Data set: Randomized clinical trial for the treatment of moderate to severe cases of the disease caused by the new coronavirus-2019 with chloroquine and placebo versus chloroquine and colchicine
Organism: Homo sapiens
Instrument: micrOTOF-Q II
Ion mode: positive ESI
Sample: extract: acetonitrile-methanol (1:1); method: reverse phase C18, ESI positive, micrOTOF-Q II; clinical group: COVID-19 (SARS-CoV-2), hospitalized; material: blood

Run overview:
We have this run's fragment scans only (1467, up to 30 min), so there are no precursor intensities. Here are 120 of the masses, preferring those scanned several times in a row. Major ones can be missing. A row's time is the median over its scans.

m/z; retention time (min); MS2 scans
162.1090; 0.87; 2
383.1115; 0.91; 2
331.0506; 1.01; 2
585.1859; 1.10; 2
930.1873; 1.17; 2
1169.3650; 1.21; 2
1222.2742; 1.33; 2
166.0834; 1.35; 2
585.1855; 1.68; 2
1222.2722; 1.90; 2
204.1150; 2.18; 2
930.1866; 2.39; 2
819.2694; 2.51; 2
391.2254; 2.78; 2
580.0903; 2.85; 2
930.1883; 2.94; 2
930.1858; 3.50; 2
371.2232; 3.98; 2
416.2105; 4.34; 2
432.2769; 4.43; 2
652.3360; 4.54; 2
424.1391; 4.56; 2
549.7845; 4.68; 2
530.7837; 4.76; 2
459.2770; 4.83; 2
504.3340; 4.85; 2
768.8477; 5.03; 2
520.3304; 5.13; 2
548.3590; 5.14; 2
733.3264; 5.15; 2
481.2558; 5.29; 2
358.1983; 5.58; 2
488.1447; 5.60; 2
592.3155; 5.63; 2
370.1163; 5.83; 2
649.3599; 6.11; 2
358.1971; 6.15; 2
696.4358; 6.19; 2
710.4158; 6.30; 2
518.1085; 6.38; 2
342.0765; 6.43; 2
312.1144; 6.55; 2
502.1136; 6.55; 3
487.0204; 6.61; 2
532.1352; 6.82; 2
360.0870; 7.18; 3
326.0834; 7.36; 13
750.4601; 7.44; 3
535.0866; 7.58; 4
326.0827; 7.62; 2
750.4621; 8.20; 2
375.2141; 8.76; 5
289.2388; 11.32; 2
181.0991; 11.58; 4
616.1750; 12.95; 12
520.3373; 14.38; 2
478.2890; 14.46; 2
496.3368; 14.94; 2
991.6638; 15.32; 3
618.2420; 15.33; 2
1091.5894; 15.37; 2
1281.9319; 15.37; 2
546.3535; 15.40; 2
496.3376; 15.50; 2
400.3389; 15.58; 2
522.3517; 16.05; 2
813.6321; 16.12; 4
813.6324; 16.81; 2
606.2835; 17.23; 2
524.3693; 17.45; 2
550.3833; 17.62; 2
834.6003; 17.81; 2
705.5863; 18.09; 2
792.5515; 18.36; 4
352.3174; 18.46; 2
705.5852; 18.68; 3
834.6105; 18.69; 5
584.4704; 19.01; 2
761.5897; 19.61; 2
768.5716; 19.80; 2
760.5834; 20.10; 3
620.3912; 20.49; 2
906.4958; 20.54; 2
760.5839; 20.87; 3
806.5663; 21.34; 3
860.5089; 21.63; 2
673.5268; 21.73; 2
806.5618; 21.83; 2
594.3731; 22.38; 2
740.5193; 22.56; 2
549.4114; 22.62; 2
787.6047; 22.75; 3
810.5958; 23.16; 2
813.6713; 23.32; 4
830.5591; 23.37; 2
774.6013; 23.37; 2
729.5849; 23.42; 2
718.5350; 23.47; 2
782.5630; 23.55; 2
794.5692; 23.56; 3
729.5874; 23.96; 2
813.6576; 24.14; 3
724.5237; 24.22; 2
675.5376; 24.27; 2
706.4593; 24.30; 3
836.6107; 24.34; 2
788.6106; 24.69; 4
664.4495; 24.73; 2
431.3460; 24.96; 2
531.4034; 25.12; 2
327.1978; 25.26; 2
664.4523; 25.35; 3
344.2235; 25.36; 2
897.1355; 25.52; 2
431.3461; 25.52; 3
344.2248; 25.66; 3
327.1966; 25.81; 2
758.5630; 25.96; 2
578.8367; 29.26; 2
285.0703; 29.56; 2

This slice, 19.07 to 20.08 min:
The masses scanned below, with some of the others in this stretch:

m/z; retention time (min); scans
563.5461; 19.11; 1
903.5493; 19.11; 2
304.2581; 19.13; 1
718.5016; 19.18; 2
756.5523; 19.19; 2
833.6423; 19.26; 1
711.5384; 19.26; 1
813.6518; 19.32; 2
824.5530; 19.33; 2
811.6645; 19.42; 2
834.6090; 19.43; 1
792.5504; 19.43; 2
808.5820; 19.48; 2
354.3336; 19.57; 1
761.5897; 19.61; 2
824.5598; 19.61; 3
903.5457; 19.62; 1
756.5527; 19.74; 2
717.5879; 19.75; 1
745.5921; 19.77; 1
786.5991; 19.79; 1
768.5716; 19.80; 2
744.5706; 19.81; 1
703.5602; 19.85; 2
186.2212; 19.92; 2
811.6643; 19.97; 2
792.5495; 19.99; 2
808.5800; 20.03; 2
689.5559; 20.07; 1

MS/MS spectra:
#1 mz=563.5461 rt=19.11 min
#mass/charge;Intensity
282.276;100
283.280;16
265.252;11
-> Possibly a dimer of the ion at 282.276. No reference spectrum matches. Tentative formulas, best first: C36H71N2O2+, score 0.28.

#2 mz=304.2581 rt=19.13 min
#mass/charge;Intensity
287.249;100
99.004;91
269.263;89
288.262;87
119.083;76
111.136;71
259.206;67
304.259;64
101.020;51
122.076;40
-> Ion formula probably C18H35NNaO+. This ion alone may not settle the call. Some main peaks are unassigned, so the spectrum may be mixed.

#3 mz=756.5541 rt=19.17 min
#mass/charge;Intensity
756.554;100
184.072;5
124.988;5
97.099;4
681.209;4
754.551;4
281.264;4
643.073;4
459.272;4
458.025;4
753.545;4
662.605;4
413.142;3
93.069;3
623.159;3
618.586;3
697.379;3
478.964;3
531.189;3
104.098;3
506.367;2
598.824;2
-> Level 3: PC 34:3 | C42H78NO8P | [M+H]+.
Peaks:
  m/z 93.069 C7H9+
  m/z 184.072 C5H15NO4P+
  m/z 756.554 precursor

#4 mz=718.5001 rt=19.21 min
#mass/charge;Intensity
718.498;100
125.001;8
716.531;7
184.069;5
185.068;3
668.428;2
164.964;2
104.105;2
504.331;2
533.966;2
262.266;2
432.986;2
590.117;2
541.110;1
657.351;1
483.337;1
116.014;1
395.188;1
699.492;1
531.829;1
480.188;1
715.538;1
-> Tentatively the lipid PS 32:0 (C38H74NO10P, [M+H-H2O]+).

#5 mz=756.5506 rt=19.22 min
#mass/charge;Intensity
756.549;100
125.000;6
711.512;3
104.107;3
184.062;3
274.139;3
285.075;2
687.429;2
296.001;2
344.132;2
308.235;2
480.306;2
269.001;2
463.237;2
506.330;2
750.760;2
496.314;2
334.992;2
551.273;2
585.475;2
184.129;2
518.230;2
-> Probably PC 34:3, C42H78NO8P, as [M+H]+.

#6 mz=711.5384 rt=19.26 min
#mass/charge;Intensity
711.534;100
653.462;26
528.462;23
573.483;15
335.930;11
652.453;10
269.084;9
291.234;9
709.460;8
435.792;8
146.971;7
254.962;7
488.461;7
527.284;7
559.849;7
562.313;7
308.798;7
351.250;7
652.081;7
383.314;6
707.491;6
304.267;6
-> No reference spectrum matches. Tentative formulas, best first: C41H75O9+, score 0.24.

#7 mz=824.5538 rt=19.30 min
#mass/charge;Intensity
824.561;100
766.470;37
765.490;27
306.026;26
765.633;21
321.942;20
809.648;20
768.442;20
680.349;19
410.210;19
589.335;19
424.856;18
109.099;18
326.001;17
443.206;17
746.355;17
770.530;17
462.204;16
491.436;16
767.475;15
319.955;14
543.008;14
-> Ion formula probably C44H84KNO8P+. This ion alone may not settle the call.

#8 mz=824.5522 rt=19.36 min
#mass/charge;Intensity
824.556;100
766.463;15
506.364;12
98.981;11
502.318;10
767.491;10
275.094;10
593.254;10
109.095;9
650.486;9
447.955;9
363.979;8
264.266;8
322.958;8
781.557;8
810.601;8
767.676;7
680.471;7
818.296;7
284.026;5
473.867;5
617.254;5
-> Ion formula probably C44H84KNO8P+. This ion alone may not settle the call.

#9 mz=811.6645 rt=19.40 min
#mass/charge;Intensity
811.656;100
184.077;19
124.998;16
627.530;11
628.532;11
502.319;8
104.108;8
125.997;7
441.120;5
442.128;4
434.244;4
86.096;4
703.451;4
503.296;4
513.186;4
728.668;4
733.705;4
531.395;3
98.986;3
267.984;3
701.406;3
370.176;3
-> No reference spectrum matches. Formula: undetermined. Fragments with one fitting formula: 104.108 C5H14NO+, 86.096 C5H12N+.

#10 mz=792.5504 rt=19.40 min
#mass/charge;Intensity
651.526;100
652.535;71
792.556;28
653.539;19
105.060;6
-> [M+H]+ of PE 40:6, C45H78NO8P (rule-based lipid annotation).
Peaks:
  m/z 652.535 C39H75NO4P+
  m/z 792.556 precursor

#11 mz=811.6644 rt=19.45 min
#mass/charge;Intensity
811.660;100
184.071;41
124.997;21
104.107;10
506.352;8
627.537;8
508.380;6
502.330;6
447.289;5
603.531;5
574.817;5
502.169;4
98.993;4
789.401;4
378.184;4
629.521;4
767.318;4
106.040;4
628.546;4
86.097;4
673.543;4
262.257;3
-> [M+H]+ of SM 42:3;O2, C47H91N2O6P (rule-based lipid annotation).
Peaks:
  m/z 86.097 C5H12N+
  m/z 104.107 C5H14NO+
  m/z 124.997 C4HN2O3+
  m/z 447.289 C23H44O6P+
  m/z 502.330 C26H49NO6P+
  m/z 629.521 C37H74O5P+
  m/z 811.660 precursor

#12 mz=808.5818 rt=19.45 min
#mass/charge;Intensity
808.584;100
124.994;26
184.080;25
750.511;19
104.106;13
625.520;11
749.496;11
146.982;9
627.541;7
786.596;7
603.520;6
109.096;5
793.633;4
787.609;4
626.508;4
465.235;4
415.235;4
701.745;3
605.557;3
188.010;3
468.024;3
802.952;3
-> Ion formula probably C46H83NO8P+. A better scan would help confirm this.

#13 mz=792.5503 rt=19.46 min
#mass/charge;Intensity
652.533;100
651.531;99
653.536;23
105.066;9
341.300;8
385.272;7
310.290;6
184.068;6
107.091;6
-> Ion formula C45H79NO8P+; adduct and structure open.

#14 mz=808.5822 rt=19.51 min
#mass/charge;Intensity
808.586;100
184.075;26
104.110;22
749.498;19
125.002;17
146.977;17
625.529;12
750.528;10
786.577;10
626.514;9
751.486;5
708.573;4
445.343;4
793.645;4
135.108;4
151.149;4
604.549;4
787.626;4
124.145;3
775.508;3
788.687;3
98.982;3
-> Probably PC 38:5, C46H82NO8P, as [M+H]+.

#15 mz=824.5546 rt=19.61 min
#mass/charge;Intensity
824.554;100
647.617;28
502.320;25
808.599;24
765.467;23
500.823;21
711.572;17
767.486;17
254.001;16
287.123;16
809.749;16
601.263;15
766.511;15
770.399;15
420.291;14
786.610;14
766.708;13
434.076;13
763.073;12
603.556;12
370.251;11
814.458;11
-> Ion formula probably C44H84KNO8P+. This ion alone may not settle the call.

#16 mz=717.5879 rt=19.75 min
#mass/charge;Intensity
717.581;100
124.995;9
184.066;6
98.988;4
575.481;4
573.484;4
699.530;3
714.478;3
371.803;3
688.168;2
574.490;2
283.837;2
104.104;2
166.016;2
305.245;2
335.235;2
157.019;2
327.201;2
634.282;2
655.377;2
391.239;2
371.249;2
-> Ion formula probably C40H82N2O6P+.

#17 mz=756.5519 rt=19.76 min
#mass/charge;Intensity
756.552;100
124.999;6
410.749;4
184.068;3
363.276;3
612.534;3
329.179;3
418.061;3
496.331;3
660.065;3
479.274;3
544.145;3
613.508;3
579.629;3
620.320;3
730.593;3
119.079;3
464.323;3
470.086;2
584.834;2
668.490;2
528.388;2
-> Likely formula C42H78NO8P ([M+H]+, ion C42H79NO8P+).

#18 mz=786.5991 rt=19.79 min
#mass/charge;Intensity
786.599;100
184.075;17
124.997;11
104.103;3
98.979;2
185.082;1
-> Ion formula C44H85NO8P+; adduct and structure open. Estimated probability 1.00. Likely class: Glycerophospholipids.
Peaks:
  m/z 184.075 C12H10NO+
  m/z 786.599 precursor

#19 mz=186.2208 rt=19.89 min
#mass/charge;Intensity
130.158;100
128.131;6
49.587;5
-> Ion formula probably C12H28N+. A better scan would help confirm this. Estimated probability 0.88.
Peaks:
  m/z 130.158 C8H20N+ loss of C4H8

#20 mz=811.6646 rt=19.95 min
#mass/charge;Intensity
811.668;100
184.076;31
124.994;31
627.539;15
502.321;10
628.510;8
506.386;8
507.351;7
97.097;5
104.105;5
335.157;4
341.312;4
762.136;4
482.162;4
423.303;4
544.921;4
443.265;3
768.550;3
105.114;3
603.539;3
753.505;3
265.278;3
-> Ion formula probably C47H92N2O6P+.

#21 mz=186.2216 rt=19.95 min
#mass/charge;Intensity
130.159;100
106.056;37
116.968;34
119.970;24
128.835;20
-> Ion formula probably C12H28N+. Some main peaks are unassigned, so the spectrum may be mixed.

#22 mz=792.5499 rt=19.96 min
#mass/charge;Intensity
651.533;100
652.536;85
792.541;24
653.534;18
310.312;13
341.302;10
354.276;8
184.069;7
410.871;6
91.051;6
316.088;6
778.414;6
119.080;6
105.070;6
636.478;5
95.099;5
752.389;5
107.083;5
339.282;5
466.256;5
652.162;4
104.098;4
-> Ion formula C45H79NO8P+; adduct and structure open. Estimated probability 0.95. Likely class: Glycerophospholipids.
Peaks:
  m/z 105.070 C8H9+
  m/z 310.312 C20H40NO+
  m/z 341.302 C21H41O3+
  m/z 466.256 C21H41NO8P+
  m/z 651.533 C43H71O4+
  m/z 652.536 C39H75NO4P+

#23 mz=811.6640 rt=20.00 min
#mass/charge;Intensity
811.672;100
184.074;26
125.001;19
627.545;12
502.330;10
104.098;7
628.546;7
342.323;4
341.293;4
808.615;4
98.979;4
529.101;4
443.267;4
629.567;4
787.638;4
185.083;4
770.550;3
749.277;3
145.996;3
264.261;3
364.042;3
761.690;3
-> [M+H]+ of SM 42:3;O2, C47H91N2O6P (rule-based lipid annotation).
Peaks:
  m/z 125.001 C2H6O4P+
  m/z 502.330 C26H49NO6P+
  m/z 627.545 C38H76O4P+
  m/z 811.672 precursor

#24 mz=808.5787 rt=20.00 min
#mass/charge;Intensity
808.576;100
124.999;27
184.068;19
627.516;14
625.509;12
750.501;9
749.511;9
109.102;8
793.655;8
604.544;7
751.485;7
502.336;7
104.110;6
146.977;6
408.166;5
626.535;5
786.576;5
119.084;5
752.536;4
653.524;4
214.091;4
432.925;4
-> Probably PC O-38:6;O, C46H82NO8P, as [M+H]+.

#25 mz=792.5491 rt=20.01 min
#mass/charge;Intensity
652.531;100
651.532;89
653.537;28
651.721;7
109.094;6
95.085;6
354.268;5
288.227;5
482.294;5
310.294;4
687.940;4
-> [M+H]+ of PE 40:6, C45H78NO8P (rule-based lipid annotation).
Peaks:
  m/z 95.085 C7H11+
  m/z 651.532 C43H71O4+

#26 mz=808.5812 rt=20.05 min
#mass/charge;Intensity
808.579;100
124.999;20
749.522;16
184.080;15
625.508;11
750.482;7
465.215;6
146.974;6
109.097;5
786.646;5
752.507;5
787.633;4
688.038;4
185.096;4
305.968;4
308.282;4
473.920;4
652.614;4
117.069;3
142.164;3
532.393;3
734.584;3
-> Ion formula probably C46H83NO8P+. A better scan would help confirm this.

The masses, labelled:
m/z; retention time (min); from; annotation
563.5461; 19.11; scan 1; unlabelled
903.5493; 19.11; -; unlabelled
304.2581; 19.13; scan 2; tentatively C18H35NNaO+ (the spectrum may be mixed)
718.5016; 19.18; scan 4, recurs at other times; tentatively PS 32:0, C38H74NO10P [M+H-H2O]+ (perhaps background, or a peak's tail)
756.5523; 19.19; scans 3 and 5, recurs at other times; PC 34:3, C42H78NO8P [M+H]+ (perhaps background, or a peak's tail)
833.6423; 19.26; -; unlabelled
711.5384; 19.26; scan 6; unlabelled
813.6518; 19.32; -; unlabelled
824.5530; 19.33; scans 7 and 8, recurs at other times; tentatively C44H84KNO8P+ (perhaps background, or a peak's tail)
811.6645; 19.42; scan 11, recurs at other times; SM 42:3;O2, C47H91N2O6P [M+H]+ (perhaps background, or a peak's tail)
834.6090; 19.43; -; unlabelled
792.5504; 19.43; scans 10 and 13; PE 40:6, C45H78NO8P [M+H]+
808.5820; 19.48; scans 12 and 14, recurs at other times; likely PC 38:5, C46H82NO8P [M+H]+ (perhaps background, or a peak's tail)
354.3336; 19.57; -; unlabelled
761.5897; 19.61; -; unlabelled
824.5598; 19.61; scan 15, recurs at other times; tentatively C44H84KNO8P+ (perhaps background, or a peak's tail)
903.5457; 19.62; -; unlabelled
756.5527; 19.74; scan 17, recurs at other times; probably C42H78NO8P [M+H]+ (perhaps background, or a peak's tail)
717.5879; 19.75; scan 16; tentatively C40H82N2O6P+
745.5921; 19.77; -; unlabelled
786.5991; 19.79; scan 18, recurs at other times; C44H85NO8P+ (perhaps background, or a peak's tail)
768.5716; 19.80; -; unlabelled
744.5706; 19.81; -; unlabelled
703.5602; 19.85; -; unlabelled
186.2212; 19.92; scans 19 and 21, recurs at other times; tentatively C12H28N+ (perhaps background, or a peak's tail)
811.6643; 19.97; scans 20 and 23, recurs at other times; SM 42:3;O2, C47H91N2O6P [M+H]+ (perhaps background, or a peak's tail)
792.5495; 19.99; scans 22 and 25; PE 40:6, C45H78NO8P [M+H]+
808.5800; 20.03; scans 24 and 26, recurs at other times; likely PC O-38:6;O, C46H82NO8P [M+H]+ (perhaps background, or a peak's tail)
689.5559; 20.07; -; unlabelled